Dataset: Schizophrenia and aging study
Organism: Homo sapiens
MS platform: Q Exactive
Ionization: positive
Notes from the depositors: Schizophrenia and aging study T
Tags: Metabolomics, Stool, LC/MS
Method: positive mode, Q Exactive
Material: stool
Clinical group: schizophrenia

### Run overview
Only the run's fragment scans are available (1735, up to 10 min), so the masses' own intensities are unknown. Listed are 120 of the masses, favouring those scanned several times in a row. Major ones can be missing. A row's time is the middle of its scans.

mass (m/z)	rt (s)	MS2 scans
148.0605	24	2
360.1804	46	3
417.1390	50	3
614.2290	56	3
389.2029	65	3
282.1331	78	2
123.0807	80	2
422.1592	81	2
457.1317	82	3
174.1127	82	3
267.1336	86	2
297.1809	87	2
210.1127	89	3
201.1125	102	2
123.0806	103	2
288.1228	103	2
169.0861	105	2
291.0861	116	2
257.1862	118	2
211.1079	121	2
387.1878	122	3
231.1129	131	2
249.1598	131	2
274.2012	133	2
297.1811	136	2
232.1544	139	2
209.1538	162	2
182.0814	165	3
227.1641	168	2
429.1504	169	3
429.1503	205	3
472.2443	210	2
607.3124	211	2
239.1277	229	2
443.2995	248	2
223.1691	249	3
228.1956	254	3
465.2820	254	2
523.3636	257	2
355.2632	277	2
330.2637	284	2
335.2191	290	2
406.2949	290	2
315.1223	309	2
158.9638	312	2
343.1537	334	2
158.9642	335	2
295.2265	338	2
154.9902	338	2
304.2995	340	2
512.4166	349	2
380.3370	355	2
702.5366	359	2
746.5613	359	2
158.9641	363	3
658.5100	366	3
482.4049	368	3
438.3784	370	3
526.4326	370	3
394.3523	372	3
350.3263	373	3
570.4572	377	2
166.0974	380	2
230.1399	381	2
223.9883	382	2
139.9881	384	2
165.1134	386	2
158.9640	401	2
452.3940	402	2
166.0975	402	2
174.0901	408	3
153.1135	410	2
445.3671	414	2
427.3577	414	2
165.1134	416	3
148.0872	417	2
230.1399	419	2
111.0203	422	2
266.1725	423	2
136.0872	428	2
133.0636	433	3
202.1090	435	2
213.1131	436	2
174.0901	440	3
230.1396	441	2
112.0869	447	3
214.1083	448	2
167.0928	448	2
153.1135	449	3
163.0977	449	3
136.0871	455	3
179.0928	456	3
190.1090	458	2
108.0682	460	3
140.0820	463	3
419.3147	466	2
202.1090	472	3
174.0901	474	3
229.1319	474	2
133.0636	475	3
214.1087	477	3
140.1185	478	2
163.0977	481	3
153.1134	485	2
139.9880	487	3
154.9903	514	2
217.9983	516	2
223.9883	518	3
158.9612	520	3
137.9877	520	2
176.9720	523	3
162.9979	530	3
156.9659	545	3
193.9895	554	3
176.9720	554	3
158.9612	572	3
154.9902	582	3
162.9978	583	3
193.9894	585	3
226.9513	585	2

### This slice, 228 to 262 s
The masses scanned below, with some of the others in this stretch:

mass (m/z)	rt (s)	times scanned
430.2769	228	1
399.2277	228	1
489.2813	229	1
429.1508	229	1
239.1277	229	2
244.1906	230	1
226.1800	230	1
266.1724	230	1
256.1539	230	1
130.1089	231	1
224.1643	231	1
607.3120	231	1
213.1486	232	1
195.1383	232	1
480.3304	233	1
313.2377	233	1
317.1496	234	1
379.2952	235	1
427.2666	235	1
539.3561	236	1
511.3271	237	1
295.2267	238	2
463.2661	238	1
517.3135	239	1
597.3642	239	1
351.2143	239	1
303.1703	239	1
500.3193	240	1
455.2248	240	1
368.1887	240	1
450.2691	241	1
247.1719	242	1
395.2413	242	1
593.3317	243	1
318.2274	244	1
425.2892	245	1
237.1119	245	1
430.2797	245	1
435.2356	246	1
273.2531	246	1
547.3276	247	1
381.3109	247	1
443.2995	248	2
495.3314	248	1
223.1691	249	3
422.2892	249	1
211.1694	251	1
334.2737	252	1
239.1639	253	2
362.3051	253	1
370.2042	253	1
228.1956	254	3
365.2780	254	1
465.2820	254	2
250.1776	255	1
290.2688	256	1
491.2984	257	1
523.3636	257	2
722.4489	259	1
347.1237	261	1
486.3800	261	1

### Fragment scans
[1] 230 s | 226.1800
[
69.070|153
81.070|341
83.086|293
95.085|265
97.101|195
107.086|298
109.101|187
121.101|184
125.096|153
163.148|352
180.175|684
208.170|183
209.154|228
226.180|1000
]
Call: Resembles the [M+H-H2O]+ spectrum of FA 13:1;O2 (m/z 227.1642); the precursor differs by +HN -O. That gives C13H24NO2+. Treat the relationship as a lead only.
Peak assignments:
69.070: C5H9+
81.070: C6H9+
83.086: C6H11+
95.085: C7H11+
97.101: C7H13+
107.086: C8H11+
109.101: C8H13+
121.101: C9H13+
125.096: C8H13O+
163.148: C12H19+ (CH5NO2 lost)
180.175: C12H22N+ (CH2O2 lost)
226.180: precursor

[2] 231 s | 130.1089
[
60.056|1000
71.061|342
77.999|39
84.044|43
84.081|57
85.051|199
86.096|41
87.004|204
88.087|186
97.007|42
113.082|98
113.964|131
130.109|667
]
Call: C4H12N5+; most likely C4H11N5 as [M+H]+. No structure assigned. Class: Organonitrogen compounds.
Peak assignments:
71.061: C3H7N2+ (CH5N3 lost)
88.087: C3H10N3+ (CH2N2 lost)
113.082: C4H9N4+ (NH3 lost)
130.109: precursor

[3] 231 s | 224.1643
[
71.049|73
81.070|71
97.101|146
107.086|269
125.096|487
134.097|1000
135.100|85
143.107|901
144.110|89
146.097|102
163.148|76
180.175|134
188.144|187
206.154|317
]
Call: The ion is C13H22NO2+.
Peak assignments:
71.049: C4H7O+
81.070: C6H9+
97.101: C7H13+
107.086: C8H11+
125.096: C8H13O+ (C5H9NO lost)
134.097: C9H12N+ (C4H10O2 lost)
143.107: C8H15O2+ (C5H7N lost)
146.097: C10H12N+
163.148: C12H19+ (CH3NO2 lost)
180.175: C12H22N+ (CO2 lost)
188.144: C13H18N+ (2 H2O lost)
206.154: C13H20NO+ (H2O lost)

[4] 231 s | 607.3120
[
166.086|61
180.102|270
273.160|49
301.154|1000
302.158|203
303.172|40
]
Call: Ion formula probably C33H43N4O7+. Class: Tetrapyrroles and derivatives.
Peak assignments:
166.086: C9H12NO2+
180.102: C10H14NO2+
273.160: C16H21N2O2+
301.154: C17H21N2O3+

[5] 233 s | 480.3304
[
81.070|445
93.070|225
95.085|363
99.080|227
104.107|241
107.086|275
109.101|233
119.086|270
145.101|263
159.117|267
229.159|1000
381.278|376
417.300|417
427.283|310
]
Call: Ion formula probably C27H46NO6+.
Peak assignments:
81.070: C6H9+
93.070: C7H9+
95.085: C7H11+
99.080: C6H11O+
104.107: C5H14NO+
107.086: C8H11+
109.101: C8H13+
119.086: C9H11+
145.101: C11H13+
159.117: C12H15+
229.159: C16H21O+
381.278: C26H37O2+
417.300: C26H41O4+ (CH5NO2 lost)
427.283: C27H39O4+ (2 H2O + NH3 lost)

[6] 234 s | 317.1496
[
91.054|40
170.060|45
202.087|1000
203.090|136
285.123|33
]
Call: [M+H]+ of C17H20N2O4; best candidate, uncertain: COC(=O)C1=C(C)NC(C)=C(C(=O)OC)C1c1ccccc1N.
Possible structures for C17H20N2O4 [M+H]+ (probability):
COC(=O)C1=C(C)NC(C)=C(C(=O)OC)C1c1ccccc1N (50%)
something else (50%)
Peak assignments:
170.060: C11H8NO+
202.087: C12H12NO2+

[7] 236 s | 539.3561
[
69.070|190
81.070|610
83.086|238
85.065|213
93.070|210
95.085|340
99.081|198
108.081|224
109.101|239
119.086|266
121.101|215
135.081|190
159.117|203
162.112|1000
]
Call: By mass alone: 162.112 C7H16NO3+, 159.117 C12H15+, 135.081 C9H11O+, 121.101 C9H13+, 119.086 C9H11+, 109.101 C8H13+, 108.081 C7H10N+, 99.081 C6H11O+, 95.085 C7H11+, 93.070 C7H9+, 85.065 C5H9O+, 83.086 C6H11+, 81.070 C6H9+, 69.070 C5H9+.

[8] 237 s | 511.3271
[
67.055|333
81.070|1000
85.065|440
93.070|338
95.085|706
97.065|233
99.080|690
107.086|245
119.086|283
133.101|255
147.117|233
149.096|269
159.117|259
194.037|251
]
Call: Best formula C28H46O8 as [M+H]+; not identified further.
Peak assignments:
67.055: C5H7+
81.070: C6H9+
85.065: C5H9O+
93.070: C7H9+
95.085: C7H11+
97.065: C6H9O+
99.080: C6H11O+
107.086: C8H11+
119.086: C9H11+
133.101: C10H13+
147.117: C11H15+
149.096: C10H13O+
159.117: C12H15+

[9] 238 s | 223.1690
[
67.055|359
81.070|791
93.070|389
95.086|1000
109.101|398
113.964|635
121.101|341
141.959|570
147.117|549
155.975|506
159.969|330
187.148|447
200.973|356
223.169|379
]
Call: The ion is C14H23O2+.
Peak assignments:
67.055: C5H7+
81.070: C6H9+
93.070: C7H9+
95.086: C7H11+
109.101: C8H13+
121.101: C9H13+
147.117: C11H15+ (C3H8O2 lost)
187.148: C14H19+ (2 H2O lost)
223.169: precursor

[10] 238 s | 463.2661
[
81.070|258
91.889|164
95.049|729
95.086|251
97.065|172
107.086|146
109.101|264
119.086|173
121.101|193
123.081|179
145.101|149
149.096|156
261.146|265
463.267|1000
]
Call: By mass alone: 149.096 C10H13O+, 145.101 C11H13+, 123.081 C8H11O+, 121.101 C9H13+, 119.086 C9H11+, 109.101 C8H13+, 107.086 C8H11+, 97.065 C6H9O+, 95.086 C7H11+, 95.049 C6H7O+, 81.070 C6H9+.

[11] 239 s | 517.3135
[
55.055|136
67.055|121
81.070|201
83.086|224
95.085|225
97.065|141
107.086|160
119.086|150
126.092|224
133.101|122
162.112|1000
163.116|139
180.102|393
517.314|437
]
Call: By mass alone: 162.112 C7H16NO3+, 133.101 C10H13+, 126.092 C7H12NO+, 119.086 C9H11+, 107.086 C8H11+, 97.065 C6H9O+, 95.085 C7H11+, 83.086 C6H11+, 81.070 C6H9+, 67.055 C5H7+, 55.055 C4H7+. Candidate ion formulas, none certain: C25H45N2O9+ 0.11.

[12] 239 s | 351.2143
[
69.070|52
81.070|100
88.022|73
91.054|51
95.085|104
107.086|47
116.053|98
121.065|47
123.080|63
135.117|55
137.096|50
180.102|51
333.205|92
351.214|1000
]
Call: Ion formula probably C18H32NaO5+. This ion alone may not settle the call.
Peak assignments:
69.070: C5H9+
81.070: C6H9+
91.054: C7H7+
95.085: C7H11+
107.086: C8H11+
121.065: C8H9O+
123.080: C8H11O+
135.117: C10H15+
137.096: C9H13O+
333.205: C18H30NaO4+ (H2O lost)
351.214: precursor

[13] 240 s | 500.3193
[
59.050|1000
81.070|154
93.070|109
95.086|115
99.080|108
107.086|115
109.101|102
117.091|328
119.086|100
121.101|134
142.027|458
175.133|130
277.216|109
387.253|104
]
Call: By mass alone: 121.101 C9H13+, 119.086 C9H11+, 117.091 C6H13O2+, 109.101 C8H13+, 107.086 C8H11+, 99.080 C6H11O+, 95.086 C7H11+, 93.070 C7H9+, 81.070 C6H9+, 59.050 C3H7O+.

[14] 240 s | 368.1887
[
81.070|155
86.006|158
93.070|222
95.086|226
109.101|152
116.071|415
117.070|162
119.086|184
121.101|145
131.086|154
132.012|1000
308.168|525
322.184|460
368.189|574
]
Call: C19H30NO4S+; most likely C19H29NO4S as [M+H]+. No structure assigned.
Peak assignments:
81.070: C6H9+
86.006: C3H4NS+
93.070: C7H9+
95.086: C7H11+
109.101: C8H13+
116.071: C5H10NO2+
117.070: C9H9+
119.086: C9H11+
121.101: C9H13+
131.086: C10H11+
132.012: C4H6NO2S+
308.168: C17H26NO2S+ (C2H4O2 lost)
322.184: C18H28NO2S+ (CH2O2 lost)
368.189: precursor

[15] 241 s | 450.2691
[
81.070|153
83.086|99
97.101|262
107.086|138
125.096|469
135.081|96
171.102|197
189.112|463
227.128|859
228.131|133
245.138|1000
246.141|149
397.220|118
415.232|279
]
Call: Ion formula probably C21H40NO9+.
Peak assignments:
81.070: C6H9+
83.086: C6H11+
97.101: C7H13+
107.086: C8H11+
125.096: C8H13O+
135.081: C9H11O+
171.102: C9H15O3+
189.112: C9H17O4+
227.128: C12H19O4+
245.138: C12H21O5+
415.232: C21H35O8+ (H2O + NH3 lost)

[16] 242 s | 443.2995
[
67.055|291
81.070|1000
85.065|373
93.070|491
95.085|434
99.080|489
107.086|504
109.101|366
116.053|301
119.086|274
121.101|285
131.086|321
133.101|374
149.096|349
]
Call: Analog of 2-[(E)-11-hydroxy-6-(hydroxymethyl)-2,4,8,10-tetramethyldodec-2-enylidene]-4-methylpentanedioic acid (CC(=CC(C)CC(CO)CC(C)CC(C)C(C)O)C=C(CC(C)C(=O)O)C(=O)O); mass difference +30.0106, +CH2O. That gives C24H42O7 ([M+H]+). The scaffold is a hypothesis.
Peak assignments:
67.055: C5H7+
81.070: C6H9+
85.065: C5H9O+
93.070: C7H9+
95.085: C7H11+
99.080: C6H11O+
107.086: C8H11+
109.101: C8H13+
119.086: C9H11+
121.101: C9H13+
131.086: C10H11+
133.101: C10H13+
149.096: C10H13O+

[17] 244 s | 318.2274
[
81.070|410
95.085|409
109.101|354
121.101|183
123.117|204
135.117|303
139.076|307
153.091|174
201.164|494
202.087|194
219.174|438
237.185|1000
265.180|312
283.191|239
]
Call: C16H32NO5+; most likely C16H28O5 as [M+NH4]+. No structure assigned.
Peak assignments:
81.070: C6H9+
95.085: C7H11+
109.101: C8H13+
121.101: C9H13+
123.117: C9H15+
135.117: C10H15+
139.076: C8H11O2+
153.091: C9H13O2+
201.164: C15H21+
219.174: C15H23O+
237.185: C15H25O2+
265.180: C16H25O3+ (2 H2O + NH3 lost)
283.191: C16H27O4+ (H2O + NH3 lost)

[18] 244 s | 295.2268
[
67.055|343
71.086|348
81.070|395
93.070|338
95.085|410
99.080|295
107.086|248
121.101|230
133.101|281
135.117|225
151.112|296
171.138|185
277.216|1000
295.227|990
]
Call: The ion is C18H31O3+.
Peak assignments:
67.055: C5H7+
71.086: C5H11+
81.070: C6H9+
93.070: C7H9+
95.085: C7H11+
99.080: C6H11O+
107.086: C8H11+
121.101: C9H13+
133.101: C10H13+
135.117: C10H15+
151.112: C10H15O+
171.138: C10H19O2+
277.216: C18H29O2+ (H2O lost)
295.227: precursor

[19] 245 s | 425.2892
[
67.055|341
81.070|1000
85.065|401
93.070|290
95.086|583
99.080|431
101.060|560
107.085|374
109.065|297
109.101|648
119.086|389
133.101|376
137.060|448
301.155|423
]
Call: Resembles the [M+H-H2O]+ spectrum of a known compound (CC1CCC2(CO)C(C(=O)O)=CCCC2C1(C)CCC(CO)CCO, m/z 337.2373); the precursor differs by +C4H8O2. Ion formula C24H41O6+. The link is tentative.
Peak assignments:
67.055: C5H7+
81.070: C6H9+
85.065: C5H9O+
93.070: C7H9+
95.086: C7H11+
107.085: C8H11+
109.101: C8H13+
119.086: C9H11+
133.101: C10H13+

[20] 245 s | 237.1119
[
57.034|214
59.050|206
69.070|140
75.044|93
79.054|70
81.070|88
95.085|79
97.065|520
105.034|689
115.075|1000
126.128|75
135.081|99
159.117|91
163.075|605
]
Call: C13H17O4+; most likely C13H16O4 as [M+H]+. No structure assigned. Class: Benzene and substituted derivatives.
Peak assignments:
57.034: C3H5O+
59.050: C3H7O+
69.070: C5H9+
75.044: C3H7O2+
79.054: C6H7+
81.070: C6H9+
95.085: C7H11+
97.065: C6H9O+
105.034: C7H5O+
115.075: C6H11O2+
135.081: C9H11O+
159.117: C12H15+ (CH2O4 lost)
163.075: C10H11O2+ (C3H6O2 lost)

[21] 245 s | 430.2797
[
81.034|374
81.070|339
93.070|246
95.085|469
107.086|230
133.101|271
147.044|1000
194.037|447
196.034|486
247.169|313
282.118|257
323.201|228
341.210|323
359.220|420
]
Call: C22H40NO7+; most likely C22H36O7 as [M+NH4]+. No structure assigned. This ion alone may not settle the call.
Peak assignments:
81.034: C5H5O+
81.070: C6H9+
93.070: C7H9+
95.085: C7H11+
107.086: C8H11+
133.101: C10H13+
147.044: C9H7O2+
341.210: C22H29O3+
359.220: C22H31O4+

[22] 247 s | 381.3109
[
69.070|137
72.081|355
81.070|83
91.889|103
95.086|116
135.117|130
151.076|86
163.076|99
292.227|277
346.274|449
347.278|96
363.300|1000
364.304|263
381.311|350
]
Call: Ion formula probably C22H41N2O3+.
Peak assignments:
69.070: C5H9+
72.081: C4H10N+
81.070: C6H9+
95.086: C7H11+
135.117: C10H15+
151.076: C9H11O2+
163.076: C10H11O2+
292.227: C18H30NO2+ (C4H11NO lost)
346.274: C22H36NO2+ (H2O + NH3 lost)
363.300: C22H39N2O2+ (H2O lost)
381.311: precursor

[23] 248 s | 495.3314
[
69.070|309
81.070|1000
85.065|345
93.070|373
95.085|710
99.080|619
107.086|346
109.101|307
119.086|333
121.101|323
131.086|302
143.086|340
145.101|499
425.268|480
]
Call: The ion is C28H47O7+.
Possible structures for C28H46O7 [M+H]+ (probability):
Pladienolide A, CCC(O)C(C)C1OC1CC(C)C=CC=C(C)C1OC(=O)CC(O)CCC(C)(O)C(O)C=CC1C (10%)
CCC(O)C(C)C1OC1CC(C)C=CC=CC1OC(=O)C(C)C(O)CCC(C)(O)C(O)C=CC1C (7%)
CCC(O)C(C)C1OC1CC(C)(O)C=CC=C(C)C1OC(=O)CC(O)CCC(C)(O)CC=CC1C (4%)
CCC(O)C(C)C1OC1CC(C)C=CC=C(C)C1OC(=O)CC(O)CCC(C)(O)CCC(=O)C1C (3%)
something else (76%)
Peak assignments:
69.070: C5H9+
81.070: C6H9+
85.065: C5H9O+
93.070: C7H9+
95.085: C7H11+
99.080: C6H11O+
107.086: C8H11+
109.101: C8H13+
119.086: C9H11+
121.101: C9H13+
131.086: C10H11+
143.086: C11H11+
145.101: C11H13+
425.268: C27H37O4+

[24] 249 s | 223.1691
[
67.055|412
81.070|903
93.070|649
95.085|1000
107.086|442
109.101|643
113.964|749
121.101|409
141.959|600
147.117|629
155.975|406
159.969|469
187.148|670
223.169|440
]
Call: The ion is C14H23O2+.
Peak assignments:
67.055: C5H7+
81.070: C6H9+
93.070: C7H9+
95.085: C7H11+
107.086: C8H11+
109.101: C8H13+
121.101: C9H13+
147.117: C11H15+ (C3H8O2 lost)
187.148: C14H19+ (2 H2O lost)
223.169: precursor

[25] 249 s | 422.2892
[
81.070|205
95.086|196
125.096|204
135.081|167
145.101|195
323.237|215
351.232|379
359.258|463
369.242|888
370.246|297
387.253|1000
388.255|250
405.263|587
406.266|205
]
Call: C24H40NO5+; most likely C24H36O5 as [M+NH4]+. No structure assigned.
Peak assignments:
81.070: C6H9+
95.086: C7H11+
125.096: C8H13O+
135.081: C9H11O+
145.101: C11H13+
323.237: C23H31O+
351.232: C24H31O2+
359.258: C23H35O3+ (CH5NO2 lost)
369.242: C24H33O3+ (2 H2O + NH3 lost)
387.253: C24H35O4+ (H2O + NH3 lost)
405.263: C24H37O5+ (NH3 lost)

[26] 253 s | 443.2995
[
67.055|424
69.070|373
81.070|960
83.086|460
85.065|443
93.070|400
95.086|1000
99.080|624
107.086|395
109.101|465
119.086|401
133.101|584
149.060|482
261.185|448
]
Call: The ion is C24H43O7+. This ion alone may not settle the call.
Peak assignments:
67.055: C5H7+
69.070: C5H9+
81.070: C6H9+
83.086: C6H11+
85.065: C5H9O+
93.070: C7H9+
95.086: C7H11+
99.080: C6H11O+
107.086: C8H11+
109.101: C8H13+
119.086: C9H11+
133.101: C10H13+
149.060: C9H9O2+

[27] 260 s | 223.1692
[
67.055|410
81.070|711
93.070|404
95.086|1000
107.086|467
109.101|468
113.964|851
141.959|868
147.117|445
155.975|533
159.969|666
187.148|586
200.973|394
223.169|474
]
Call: The ion is C14H23O2+.
Peak assignments:
67.055: C5H7+
81.070: C6H9+
93.070: C7H9+
95.086: C7H11+
107.086: C8H11+
109.101: C8H13+
147.117: C11H15+ (C3H8O2 lost)
187.148: C14H19+ (2 H2O lost)
223.169: precursor

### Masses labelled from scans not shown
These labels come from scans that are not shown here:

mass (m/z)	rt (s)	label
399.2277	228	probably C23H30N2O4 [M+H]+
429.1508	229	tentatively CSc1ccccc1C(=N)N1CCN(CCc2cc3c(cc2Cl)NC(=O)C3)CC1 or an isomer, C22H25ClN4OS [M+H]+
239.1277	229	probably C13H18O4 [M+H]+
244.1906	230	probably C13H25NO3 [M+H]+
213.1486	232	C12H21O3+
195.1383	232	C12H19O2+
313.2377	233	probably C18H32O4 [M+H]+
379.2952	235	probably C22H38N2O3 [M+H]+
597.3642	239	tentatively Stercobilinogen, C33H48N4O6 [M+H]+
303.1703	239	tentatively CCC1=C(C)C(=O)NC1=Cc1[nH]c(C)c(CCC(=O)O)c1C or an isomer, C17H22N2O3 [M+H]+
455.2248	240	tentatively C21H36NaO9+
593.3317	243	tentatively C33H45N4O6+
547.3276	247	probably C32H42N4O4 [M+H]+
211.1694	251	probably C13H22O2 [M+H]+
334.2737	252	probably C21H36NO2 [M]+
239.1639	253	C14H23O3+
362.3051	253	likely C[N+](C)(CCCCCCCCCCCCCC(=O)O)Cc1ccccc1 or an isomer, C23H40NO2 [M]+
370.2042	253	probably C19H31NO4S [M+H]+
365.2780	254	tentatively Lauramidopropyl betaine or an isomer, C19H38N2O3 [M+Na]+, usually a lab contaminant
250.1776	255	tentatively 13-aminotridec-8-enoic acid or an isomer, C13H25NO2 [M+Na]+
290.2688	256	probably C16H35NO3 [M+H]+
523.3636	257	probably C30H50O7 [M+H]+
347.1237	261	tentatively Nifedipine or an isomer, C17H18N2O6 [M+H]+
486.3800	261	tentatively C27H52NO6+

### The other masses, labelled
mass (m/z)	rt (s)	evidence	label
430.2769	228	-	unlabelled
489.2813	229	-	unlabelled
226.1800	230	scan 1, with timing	probably [M+H-H2O]+ of the molecule that gives 244.1906 (C13H25NO3)
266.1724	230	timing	probably [M+Na]+ of the molecule that gives 244.1906 (C13H25NO3)
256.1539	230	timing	probably [M+NH4]+ of the molecule that gives 239.1277 (C13H18O4)
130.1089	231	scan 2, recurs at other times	probably C4H11N5 [M+H]+ (perhaps background, or a peak's tail)
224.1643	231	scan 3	C13H22NO2+
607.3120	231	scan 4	tentatively C33H43N4O7+
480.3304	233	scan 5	tentatively C27H46NO6+
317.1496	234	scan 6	tentatively COC(=O)C1=C(C)NC(C)=C(C(=O)OC)C1c1ccccc1N, C17H20N2O4 [M+H]+
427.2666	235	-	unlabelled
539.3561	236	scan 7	unlabelled
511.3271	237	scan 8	probably C28H46O8 [M+H]+
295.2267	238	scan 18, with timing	probably [M+H-H2O]+ of the molecule that gives 313.2377 (C18H32O4)
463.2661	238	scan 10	unlabelled
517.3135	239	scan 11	unlabelled
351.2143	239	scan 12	tentatively C18H32NaO5+
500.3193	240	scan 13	unlabelled
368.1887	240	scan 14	probably C19H29NO4S [M+H]+
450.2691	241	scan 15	tentatively C21H40NO9+
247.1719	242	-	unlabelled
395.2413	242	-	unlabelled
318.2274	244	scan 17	probably C16H28O5 [M+NH4]+
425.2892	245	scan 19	C24H41O6+
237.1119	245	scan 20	probably C13H16O4 [M+H]+
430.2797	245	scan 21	probably C22H36O7 [M+NH4]+
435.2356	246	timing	probably [M+Na]+ of the molecule that gives 430.2797 (C22H36O7)
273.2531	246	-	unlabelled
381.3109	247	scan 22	tentatively C22H41N2O3+
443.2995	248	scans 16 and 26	probably C24H42O7 [M+H]+
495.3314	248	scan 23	C28H47O7+
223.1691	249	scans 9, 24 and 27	C14H23O2+
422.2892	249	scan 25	probably C24H36O5 [M+NH4]+
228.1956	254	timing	probably [M+H]+ of the molecule that gives 250.1776 (tentatively 13-aminotridec-8-enoic acid or an isomer)
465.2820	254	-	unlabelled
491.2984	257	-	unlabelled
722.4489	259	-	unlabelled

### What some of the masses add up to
- At 229 s, 2 masses probably come from one molecule, C13H18O4: 239.1277 [M+H]+ and 256.1539 [M+NH4]+.
- At 230 s, 3 masses probably come from one molecule, C13H25NO3: 244.1906 [M+H]+, 266.1724 [M+Na]+ and 226.1800 [M+H-H2O]+.
- At 233 s, 2 masses probably come from one molecule, C18H32O4: 313.2377 [M+H]+ and 295.2267 [M+H-H2O]+.
- At 245 s, 2 masses probably come from one molecule, C22H36O7: 430.2797 [M+NH4]+ and 435.2356 [M+Na]+.
- At 255 s, 2 masses probably come from one molecule, tentatively 13-aminotridec-8-enoic acid or an isomer (C13H25NO2): 250.1776 [M+Na]+ and 228.1956 [M+H]+.